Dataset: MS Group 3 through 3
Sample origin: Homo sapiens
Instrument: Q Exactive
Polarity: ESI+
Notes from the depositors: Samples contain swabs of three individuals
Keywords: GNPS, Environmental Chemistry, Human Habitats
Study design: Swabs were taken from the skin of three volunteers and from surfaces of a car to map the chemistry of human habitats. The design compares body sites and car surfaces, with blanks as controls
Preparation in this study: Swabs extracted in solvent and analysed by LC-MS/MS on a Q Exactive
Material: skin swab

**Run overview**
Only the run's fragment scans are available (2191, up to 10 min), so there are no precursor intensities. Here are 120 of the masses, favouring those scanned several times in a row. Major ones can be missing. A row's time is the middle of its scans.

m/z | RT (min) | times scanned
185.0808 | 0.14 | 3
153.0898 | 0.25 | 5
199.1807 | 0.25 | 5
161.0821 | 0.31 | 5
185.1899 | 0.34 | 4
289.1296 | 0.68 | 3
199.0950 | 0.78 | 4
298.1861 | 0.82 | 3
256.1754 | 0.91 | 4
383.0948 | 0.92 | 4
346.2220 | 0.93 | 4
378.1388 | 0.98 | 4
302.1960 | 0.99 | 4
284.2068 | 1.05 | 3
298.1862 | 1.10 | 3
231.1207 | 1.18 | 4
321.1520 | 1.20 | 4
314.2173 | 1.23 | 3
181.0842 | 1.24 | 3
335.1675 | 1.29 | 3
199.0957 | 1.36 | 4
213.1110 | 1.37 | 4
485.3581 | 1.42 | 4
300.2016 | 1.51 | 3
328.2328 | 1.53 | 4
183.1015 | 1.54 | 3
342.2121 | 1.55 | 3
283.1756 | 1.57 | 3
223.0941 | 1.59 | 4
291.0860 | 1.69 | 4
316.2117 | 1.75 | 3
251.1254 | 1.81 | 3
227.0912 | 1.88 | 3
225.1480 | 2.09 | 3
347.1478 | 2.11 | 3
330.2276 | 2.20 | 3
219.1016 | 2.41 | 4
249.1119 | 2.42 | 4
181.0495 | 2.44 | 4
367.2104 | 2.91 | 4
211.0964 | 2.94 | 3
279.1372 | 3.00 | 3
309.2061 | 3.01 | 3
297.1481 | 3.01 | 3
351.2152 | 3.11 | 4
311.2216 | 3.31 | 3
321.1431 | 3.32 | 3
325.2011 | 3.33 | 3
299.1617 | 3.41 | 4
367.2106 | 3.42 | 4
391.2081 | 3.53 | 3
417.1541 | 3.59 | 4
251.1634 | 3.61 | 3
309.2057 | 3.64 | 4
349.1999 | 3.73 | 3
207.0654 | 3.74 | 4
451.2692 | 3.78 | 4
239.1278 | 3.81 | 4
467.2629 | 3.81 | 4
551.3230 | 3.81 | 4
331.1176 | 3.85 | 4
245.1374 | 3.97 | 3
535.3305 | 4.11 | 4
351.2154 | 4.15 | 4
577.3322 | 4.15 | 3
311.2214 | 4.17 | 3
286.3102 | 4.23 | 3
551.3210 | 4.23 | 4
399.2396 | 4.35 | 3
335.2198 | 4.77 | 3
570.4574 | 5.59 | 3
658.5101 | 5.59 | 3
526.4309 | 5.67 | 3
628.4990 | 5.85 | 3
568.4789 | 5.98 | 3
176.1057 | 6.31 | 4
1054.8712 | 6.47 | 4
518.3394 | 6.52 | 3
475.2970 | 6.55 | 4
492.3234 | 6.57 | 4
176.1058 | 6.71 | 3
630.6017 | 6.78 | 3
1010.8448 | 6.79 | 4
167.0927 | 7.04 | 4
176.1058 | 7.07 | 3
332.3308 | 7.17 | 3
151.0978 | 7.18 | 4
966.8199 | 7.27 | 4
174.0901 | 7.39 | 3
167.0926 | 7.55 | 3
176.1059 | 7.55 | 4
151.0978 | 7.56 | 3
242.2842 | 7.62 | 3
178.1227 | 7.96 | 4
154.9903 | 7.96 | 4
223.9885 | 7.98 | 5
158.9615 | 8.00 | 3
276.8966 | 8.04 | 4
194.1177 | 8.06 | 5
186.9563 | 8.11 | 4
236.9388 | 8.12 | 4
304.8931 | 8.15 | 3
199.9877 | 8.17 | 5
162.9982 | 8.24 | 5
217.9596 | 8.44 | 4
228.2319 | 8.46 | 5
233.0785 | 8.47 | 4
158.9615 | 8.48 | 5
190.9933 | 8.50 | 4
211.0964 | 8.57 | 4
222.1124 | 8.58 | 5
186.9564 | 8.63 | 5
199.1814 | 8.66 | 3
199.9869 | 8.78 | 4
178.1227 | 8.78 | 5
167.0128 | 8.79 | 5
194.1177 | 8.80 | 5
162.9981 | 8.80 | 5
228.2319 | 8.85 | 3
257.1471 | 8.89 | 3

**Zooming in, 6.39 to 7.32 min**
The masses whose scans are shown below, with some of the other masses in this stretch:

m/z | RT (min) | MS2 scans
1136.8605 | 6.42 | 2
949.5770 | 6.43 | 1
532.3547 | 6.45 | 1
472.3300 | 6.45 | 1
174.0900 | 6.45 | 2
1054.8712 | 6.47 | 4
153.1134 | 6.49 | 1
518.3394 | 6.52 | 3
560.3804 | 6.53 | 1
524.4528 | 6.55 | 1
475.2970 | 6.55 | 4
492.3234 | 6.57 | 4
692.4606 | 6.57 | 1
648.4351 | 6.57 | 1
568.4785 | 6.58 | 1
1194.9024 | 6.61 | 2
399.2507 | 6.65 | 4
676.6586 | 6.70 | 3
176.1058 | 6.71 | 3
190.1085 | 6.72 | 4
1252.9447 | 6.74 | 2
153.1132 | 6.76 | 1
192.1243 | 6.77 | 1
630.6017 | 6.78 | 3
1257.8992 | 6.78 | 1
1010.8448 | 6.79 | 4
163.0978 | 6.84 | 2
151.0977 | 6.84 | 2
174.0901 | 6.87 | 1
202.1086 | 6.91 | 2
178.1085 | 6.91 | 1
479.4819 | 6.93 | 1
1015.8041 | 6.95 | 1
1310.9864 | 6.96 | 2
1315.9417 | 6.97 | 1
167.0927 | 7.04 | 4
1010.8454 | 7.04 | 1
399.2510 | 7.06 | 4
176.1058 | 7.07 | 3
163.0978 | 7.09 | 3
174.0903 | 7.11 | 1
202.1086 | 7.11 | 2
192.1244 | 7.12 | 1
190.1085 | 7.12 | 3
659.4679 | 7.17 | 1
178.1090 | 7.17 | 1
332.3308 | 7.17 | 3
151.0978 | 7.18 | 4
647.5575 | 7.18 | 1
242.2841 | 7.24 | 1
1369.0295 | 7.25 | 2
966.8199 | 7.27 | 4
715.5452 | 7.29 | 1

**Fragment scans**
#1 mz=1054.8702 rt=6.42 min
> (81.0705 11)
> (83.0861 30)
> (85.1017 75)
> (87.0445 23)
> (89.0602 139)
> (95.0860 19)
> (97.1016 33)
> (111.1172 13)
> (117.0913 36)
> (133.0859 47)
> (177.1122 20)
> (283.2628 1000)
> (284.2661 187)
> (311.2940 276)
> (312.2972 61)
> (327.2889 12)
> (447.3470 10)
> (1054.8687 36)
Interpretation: By mass alone: 89.0602 C4H9O2+, 85.1017 C6H13+.

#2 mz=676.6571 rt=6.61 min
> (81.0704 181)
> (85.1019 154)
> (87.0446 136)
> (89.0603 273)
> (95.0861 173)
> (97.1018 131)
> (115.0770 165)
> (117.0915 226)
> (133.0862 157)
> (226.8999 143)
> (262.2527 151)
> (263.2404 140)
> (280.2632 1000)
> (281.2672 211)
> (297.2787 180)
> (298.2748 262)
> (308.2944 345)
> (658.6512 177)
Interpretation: Likely formula C44H85NO3 ([M+H]+, ion C44H86NO3+).

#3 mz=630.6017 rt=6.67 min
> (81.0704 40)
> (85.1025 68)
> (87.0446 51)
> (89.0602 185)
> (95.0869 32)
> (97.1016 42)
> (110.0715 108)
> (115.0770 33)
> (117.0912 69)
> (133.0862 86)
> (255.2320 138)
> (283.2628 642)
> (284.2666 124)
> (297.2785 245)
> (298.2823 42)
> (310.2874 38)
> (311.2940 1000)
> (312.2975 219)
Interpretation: By mass alone: 117.0912 C6H13O2+, 89.0602 C4H9O2+, 87.0446 C4H7O2+. Commonly read as 89.0602 (polyethylene glycol unit), though other structures fit. Candidate ion formulas, none certain: C38H80NO5+ 0.53. The first would be C38H76O5 as [M+NH4]+.

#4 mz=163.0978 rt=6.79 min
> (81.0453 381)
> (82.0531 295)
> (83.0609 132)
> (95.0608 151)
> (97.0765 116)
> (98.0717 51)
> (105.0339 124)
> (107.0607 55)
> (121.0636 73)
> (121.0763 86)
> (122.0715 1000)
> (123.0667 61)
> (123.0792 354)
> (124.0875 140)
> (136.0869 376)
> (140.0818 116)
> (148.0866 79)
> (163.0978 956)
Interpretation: Peaks explained: 136.0869 C7H10N3+, 122.0715 C6H8N3+, 95.0608 C5H7N2+, 81.0453 C4H5N2+. Ion formula C8H11N4+; adduct and structure open.

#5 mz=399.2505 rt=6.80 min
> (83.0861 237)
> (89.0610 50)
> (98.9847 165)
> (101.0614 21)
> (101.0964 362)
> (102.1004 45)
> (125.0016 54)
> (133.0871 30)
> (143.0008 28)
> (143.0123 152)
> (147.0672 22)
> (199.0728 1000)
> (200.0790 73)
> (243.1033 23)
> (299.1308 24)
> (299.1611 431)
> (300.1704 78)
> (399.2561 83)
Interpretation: Assigned product ions: 299.1611 C12H28O6P+, 199.0728 C6H16O5P+, 101.0964 C6H13O+, 83.0861 C6H11+. C18H39O7P, [M+H]+: Tri(butoxyethyl)phosphate or an isomer (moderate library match). CCCCOCCOP(=O)(OCCOCCCC)OCCOCCCC. Compound class: Organic acids and derivatives / Organic phosphoric acids and derivatives.

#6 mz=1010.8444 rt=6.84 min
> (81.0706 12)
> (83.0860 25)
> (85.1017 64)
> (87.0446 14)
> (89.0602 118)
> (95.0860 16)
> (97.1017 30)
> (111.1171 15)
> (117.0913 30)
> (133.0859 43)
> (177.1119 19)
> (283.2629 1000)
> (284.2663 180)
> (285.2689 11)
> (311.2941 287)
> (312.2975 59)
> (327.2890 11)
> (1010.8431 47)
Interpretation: By mass alone: 89.0602 C4H9O2+, 85.1017 C6H13+.

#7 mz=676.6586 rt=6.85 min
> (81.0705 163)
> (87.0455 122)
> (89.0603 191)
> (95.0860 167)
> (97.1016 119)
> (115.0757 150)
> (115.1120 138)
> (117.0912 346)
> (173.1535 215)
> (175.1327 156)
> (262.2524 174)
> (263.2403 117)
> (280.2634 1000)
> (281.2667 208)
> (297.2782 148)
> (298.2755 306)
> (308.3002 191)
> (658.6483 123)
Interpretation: Likely formula C44H85NO3 ([M+H]+, ion C44H86NO3+).

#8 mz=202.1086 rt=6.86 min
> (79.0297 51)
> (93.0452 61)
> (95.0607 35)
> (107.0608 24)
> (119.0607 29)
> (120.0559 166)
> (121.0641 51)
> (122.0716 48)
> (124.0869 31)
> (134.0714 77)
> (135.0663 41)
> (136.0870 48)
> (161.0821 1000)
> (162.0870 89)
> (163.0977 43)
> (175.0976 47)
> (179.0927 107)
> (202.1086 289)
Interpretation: Ion formula C10H12N5+; adduct and structure open.

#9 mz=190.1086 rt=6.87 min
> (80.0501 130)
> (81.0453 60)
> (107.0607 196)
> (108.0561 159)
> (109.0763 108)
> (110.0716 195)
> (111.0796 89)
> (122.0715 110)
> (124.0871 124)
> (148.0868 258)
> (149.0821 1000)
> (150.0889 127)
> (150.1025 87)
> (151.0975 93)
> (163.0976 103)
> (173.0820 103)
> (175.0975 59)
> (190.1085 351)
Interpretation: Assigned ions: 149.0821 C7H9N4+, 148.0868 C8H10N3+, 110.0716 C5H8N3+, 107.0607 C6H7N2+. Ion formula C9H12N5+; adduct and structure open.

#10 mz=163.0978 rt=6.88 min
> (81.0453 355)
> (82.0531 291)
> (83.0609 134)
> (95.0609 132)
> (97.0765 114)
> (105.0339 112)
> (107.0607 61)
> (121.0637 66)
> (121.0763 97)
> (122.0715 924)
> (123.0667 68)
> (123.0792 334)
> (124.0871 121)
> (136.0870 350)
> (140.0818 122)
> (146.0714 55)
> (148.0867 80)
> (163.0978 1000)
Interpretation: Fragment formulas: 136.0870 C7H10N3+, 124.0871 C6H10N3+, 122.0715 C6H8N3+, 95.0609 C5H7N2+, 83.0609 C4H7N2+, 81.0453 C4H5N2+. Ion formula C8H11N4+; adduct and structure open.

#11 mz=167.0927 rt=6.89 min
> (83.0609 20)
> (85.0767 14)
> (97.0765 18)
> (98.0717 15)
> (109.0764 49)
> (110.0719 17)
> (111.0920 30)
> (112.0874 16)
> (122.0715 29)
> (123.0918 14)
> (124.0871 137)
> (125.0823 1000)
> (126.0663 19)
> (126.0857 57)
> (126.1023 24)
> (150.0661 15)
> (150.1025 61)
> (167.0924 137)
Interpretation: Assigned product ions: 125.0823 C5H9N4+, 124.0871 C6H10N3+, 109.0764 C6H9N2+. Likely formula C7H10N4O ([M+H]+, ion C7H11N4O+). Likely class: Organonitrogen compounds.
Possible structures for C7H10N4O [M+H]+ (probability): CC(=O)Nc1nc(C)nc(C)n1 (in silico): 6% | CC(=O)Nc1nnc(C)c(C)n1 (in silico): 5% | N-[6-(methylamino)pyrimidin-4-yl]acetamide, CNc1cc(NC(C)=O)ncn1: 4% | something else: 85%

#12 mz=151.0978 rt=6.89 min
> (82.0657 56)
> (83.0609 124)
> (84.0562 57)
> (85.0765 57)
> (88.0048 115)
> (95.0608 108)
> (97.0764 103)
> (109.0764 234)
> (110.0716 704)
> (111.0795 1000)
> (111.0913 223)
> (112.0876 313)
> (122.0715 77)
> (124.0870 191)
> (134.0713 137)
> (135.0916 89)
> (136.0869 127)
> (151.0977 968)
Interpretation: Ion formula C7H11N4+; adduct and structure open.

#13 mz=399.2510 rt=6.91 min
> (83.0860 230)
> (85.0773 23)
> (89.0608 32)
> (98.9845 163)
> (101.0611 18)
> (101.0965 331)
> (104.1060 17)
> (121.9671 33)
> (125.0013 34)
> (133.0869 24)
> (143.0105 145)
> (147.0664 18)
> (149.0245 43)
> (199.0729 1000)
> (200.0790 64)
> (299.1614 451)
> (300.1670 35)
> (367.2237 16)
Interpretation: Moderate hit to Tri(butoxyethyl)phosphate, C(COP(=O)(OCCOCCCC)OCCOCCCC)OCCCC; C18H39O7P as [M+H]+. The formula is firmer than the structure. Belongs to Organic acids and derivatives / Organic phosphoric acids and derivatives.

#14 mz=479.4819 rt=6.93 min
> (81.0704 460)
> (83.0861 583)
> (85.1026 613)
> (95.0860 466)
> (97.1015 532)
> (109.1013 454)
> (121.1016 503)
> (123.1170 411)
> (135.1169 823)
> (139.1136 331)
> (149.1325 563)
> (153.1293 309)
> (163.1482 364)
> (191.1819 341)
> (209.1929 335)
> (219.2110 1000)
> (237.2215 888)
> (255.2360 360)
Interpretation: Likely formula C32H62O2 ([M+H]+, ion C32H63O2+). Likely class: Fatty Acyls.

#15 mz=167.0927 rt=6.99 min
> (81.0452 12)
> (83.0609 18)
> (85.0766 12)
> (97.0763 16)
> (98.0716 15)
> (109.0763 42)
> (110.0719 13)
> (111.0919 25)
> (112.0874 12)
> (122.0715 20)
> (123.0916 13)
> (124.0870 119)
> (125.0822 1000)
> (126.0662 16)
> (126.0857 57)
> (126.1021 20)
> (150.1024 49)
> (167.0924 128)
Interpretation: Fragments: 125.0822 C5H9N4+, 124.0870 C6H10N3+, 109.0763 C6H9N2+. Ion formula C7H11N4O+; adduct and structure open. Likely class: Organonitrogen compounds.

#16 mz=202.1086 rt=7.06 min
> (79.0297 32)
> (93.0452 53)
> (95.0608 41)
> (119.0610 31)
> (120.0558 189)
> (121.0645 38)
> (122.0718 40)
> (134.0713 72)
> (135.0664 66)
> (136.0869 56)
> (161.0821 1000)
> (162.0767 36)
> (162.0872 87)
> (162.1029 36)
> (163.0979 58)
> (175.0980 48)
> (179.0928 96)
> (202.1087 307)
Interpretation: Ion formula C10H12N5+; adduct and structure open.

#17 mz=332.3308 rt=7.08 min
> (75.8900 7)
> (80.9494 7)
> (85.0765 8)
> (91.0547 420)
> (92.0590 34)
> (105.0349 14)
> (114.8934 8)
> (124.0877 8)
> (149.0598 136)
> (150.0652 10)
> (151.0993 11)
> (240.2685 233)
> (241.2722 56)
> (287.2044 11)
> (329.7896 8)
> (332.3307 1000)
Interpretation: Ion formula C23H42N+; adduct and structure open. Likely class: Benzene and substituted derivatives.

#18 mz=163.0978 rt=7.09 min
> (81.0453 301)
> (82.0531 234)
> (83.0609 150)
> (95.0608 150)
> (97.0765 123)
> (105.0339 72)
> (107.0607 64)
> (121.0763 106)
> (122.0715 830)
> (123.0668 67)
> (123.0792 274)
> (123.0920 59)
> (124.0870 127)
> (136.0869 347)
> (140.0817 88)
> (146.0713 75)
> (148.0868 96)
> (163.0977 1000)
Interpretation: Ion formula C8H11N4+; adduct and structure open.

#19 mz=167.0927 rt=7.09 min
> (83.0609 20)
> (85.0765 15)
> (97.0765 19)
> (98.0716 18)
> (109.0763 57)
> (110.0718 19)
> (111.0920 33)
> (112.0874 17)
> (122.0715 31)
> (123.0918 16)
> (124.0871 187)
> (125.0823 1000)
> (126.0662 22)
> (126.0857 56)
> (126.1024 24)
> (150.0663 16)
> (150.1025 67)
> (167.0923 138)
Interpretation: Likely formula C7H10N4O ([M+H]+, ion C7H11N4O+). Likely class: Organonitrogen compounds.
Possible structures for C7H10N4O [M+H]+ (probability): CC(=O)Nc1nc(C)nc(C)n1 (in silico): 6% | CC(=O)Nc1nnc(C)c(C)n1 (in silico): 5% | N-[6-(methylamino)pyrimidin-4-yl]acetamide, CNc1cc(NC(C)=O)ncn1: 4% | something else: 85%

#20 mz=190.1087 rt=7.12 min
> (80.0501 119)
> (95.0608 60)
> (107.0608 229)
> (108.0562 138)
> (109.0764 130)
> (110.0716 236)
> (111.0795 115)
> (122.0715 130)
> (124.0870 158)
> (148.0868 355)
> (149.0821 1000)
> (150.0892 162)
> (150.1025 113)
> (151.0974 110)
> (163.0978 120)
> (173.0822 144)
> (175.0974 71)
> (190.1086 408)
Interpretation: Ion formula C9H12N5+; adduct and structure open.

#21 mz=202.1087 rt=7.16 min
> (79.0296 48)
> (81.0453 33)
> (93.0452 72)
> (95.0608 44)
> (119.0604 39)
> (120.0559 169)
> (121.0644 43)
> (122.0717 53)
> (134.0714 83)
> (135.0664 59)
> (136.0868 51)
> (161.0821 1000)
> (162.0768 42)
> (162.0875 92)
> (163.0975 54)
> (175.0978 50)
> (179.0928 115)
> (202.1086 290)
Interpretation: Ion formula C10H12N5+; adduct and structure open.

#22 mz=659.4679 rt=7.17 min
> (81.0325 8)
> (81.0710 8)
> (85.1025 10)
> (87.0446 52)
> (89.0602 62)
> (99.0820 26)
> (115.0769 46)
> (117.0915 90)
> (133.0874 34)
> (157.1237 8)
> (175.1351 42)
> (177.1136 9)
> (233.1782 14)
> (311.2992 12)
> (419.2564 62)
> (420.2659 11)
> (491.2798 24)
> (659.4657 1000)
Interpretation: By mass alone: 117.0915 C6H13O2+, 89.0602 C4H9O2+, 87.0446 C4H7O2+. Commonly read as 89.0602 (polyethylene glycol unit), though other structures fit.

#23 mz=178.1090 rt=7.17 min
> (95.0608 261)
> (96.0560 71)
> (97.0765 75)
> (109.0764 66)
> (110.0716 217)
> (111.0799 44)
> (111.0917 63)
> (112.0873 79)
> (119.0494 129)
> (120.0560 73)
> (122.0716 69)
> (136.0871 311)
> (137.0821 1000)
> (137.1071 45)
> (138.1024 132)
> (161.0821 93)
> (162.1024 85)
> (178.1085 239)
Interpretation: Fragment formulas: 137.0821 C6H9N4+, 136.0871 C7H10N3+. Ion formula C8H12N5+; adduct and structure open.

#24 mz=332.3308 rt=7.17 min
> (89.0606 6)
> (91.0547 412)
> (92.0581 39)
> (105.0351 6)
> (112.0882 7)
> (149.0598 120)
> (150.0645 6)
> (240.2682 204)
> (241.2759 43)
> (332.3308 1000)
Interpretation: Assigned ions: 240.2682 C16H34N+, 91.0547 C7H7+. Ion formula C23H42N+; adduct and structure open. Likely class: Benzene and substituted derivatives.

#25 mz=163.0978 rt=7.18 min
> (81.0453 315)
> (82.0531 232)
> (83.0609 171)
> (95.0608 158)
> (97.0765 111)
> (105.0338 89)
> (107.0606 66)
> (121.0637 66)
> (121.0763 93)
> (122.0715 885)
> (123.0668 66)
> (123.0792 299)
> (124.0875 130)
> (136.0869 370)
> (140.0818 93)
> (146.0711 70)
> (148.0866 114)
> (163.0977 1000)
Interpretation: Fragments: 136.0869 C7H10N3+, 122.0715 C6H8N3+, 83.0609 C4H7N2+, 81.0453 C4H5N2+. Ion formula C8H11N4+; adduct and structure open.

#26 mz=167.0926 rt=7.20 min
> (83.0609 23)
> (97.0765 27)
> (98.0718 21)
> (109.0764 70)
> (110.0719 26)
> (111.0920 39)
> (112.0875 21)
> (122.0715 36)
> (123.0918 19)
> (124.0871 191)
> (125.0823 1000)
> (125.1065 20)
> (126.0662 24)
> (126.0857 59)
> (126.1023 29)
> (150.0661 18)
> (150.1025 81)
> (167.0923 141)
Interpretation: Assigned product ions: 125.0823 C5H9N4+, 124.0871 C6H10N3+, 109.0764 C6H9N2+. Likely formula C7H10N4O ([M+H]+, ion C7H11N4O+). Likely class: Organonitrogen compounds.
Possible structures for C7H10N4O [M+H]+ (probability): CC(=O)Nc1nc(C)nc(C)n1 (in silico): 6% | CC(=O)Nc1nnc(C)c(C)n1 (in silico): 5% | N-[6-(methylamino)pyrimidin-4-yl]acetamide, CNc1cc(NC(C)=O)ncn1: 4% | something else: 85%

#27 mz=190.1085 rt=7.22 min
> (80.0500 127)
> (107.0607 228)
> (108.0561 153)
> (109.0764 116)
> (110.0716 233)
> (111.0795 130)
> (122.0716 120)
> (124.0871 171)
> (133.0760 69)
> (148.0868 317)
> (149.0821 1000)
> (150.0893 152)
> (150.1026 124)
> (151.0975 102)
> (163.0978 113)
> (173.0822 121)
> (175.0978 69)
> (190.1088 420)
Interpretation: Ion formula C9H12N5+; adduct and structure open.

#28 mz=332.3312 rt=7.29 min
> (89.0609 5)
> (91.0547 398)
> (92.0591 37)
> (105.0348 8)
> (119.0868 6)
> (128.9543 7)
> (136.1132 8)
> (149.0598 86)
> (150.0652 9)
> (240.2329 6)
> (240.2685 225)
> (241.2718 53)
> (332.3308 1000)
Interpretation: Assigned product ions: 240.2685 C16H34N+, 91.0547 C7H7+. Ion formula C23H42N+; adduct and structure open. Likely class: Benzene and substituted derivatives.

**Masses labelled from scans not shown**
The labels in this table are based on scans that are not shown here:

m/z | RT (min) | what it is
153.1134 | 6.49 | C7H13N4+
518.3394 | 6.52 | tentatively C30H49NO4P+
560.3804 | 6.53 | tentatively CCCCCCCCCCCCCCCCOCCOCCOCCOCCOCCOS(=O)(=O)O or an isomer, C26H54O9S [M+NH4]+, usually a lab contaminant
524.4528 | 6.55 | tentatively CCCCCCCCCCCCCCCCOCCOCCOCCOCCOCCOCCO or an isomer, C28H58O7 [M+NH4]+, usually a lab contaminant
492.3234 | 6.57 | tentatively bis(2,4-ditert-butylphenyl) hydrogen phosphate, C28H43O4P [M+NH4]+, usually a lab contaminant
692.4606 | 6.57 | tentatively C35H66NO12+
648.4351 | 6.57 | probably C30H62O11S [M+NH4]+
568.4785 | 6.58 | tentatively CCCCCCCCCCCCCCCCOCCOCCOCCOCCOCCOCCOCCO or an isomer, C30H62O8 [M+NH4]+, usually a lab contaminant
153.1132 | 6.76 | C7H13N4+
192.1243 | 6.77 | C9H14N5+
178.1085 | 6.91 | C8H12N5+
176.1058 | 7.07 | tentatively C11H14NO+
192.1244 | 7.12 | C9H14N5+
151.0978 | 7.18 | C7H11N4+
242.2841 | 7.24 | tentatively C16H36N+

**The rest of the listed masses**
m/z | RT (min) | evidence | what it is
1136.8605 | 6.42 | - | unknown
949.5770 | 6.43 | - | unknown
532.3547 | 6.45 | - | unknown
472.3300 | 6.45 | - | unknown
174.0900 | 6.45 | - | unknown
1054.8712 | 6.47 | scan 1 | unknown
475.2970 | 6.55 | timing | probably [M+H]+ of the molecule that gives 492.3234 (C28H43O4P), usually a lab contaminant
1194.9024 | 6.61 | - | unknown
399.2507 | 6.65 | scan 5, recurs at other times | tentatively Tri(butoxyethyl)phosphate or an isomer, C18H39O7P [M+H]+, usually a lab contaminant (perhaps background, or a peak's tail)
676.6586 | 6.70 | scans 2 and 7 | probably C44H85NO3 [M+H]+
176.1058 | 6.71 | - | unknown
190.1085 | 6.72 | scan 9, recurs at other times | C9H12N5+ (perhaps background, or a peak's tail)
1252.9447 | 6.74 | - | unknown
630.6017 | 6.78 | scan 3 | unknown
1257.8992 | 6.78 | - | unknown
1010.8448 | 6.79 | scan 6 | unknown
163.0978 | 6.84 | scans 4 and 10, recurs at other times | C8H11N4+ (perhaps background, or a peak's tail)
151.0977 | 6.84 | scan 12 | C7H11N4+
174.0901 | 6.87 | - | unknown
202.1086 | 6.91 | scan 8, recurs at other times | C10H12N5+ (perhaps background, or a peak's tail)
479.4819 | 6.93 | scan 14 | probably C32H62O2 [M+H]+
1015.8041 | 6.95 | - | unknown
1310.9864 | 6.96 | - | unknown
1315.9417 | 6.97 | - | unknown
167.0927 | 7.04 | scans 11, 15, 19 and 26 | probably C7H10N4O [M+H]+
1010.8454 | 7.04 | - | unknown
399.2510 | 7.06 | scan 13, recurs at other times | tentatively Tri(butoxyethyl)phosphate or an isomer, C18H39O7P [M+H]+, usually a lab contaminant (perhaps background, or a peak's tail)
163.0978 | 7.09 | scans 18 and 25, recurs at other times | C8H11N4+ (perhaps background, or a peak's tail)
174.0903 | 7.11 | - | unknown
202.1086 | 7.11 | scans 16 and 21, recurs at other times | C10H12N5+ (perhaps background, or a peak's tail)
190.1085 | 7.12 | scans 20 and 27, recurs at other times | C9H12N5+ (perhaps background, or a peak's tail)
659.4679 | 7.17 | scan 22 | unknown
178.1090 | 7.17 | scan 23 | C8H12N5+
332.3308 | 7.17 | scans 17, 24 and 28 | C23H42N+
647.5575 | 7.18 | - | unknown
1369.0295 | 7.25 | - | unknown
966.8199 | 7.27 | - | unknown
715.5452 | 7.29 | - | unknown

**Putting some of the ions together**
- At 6.57 min, 2 masses probably come from one molecule, tentatively bis(2,4-ditert-butylphenyl) hydrogen phosphate (C28H43O4P), usually a lab contaminant: 492.3234 [M+NH4]+ and 475.2970 [M+H]+.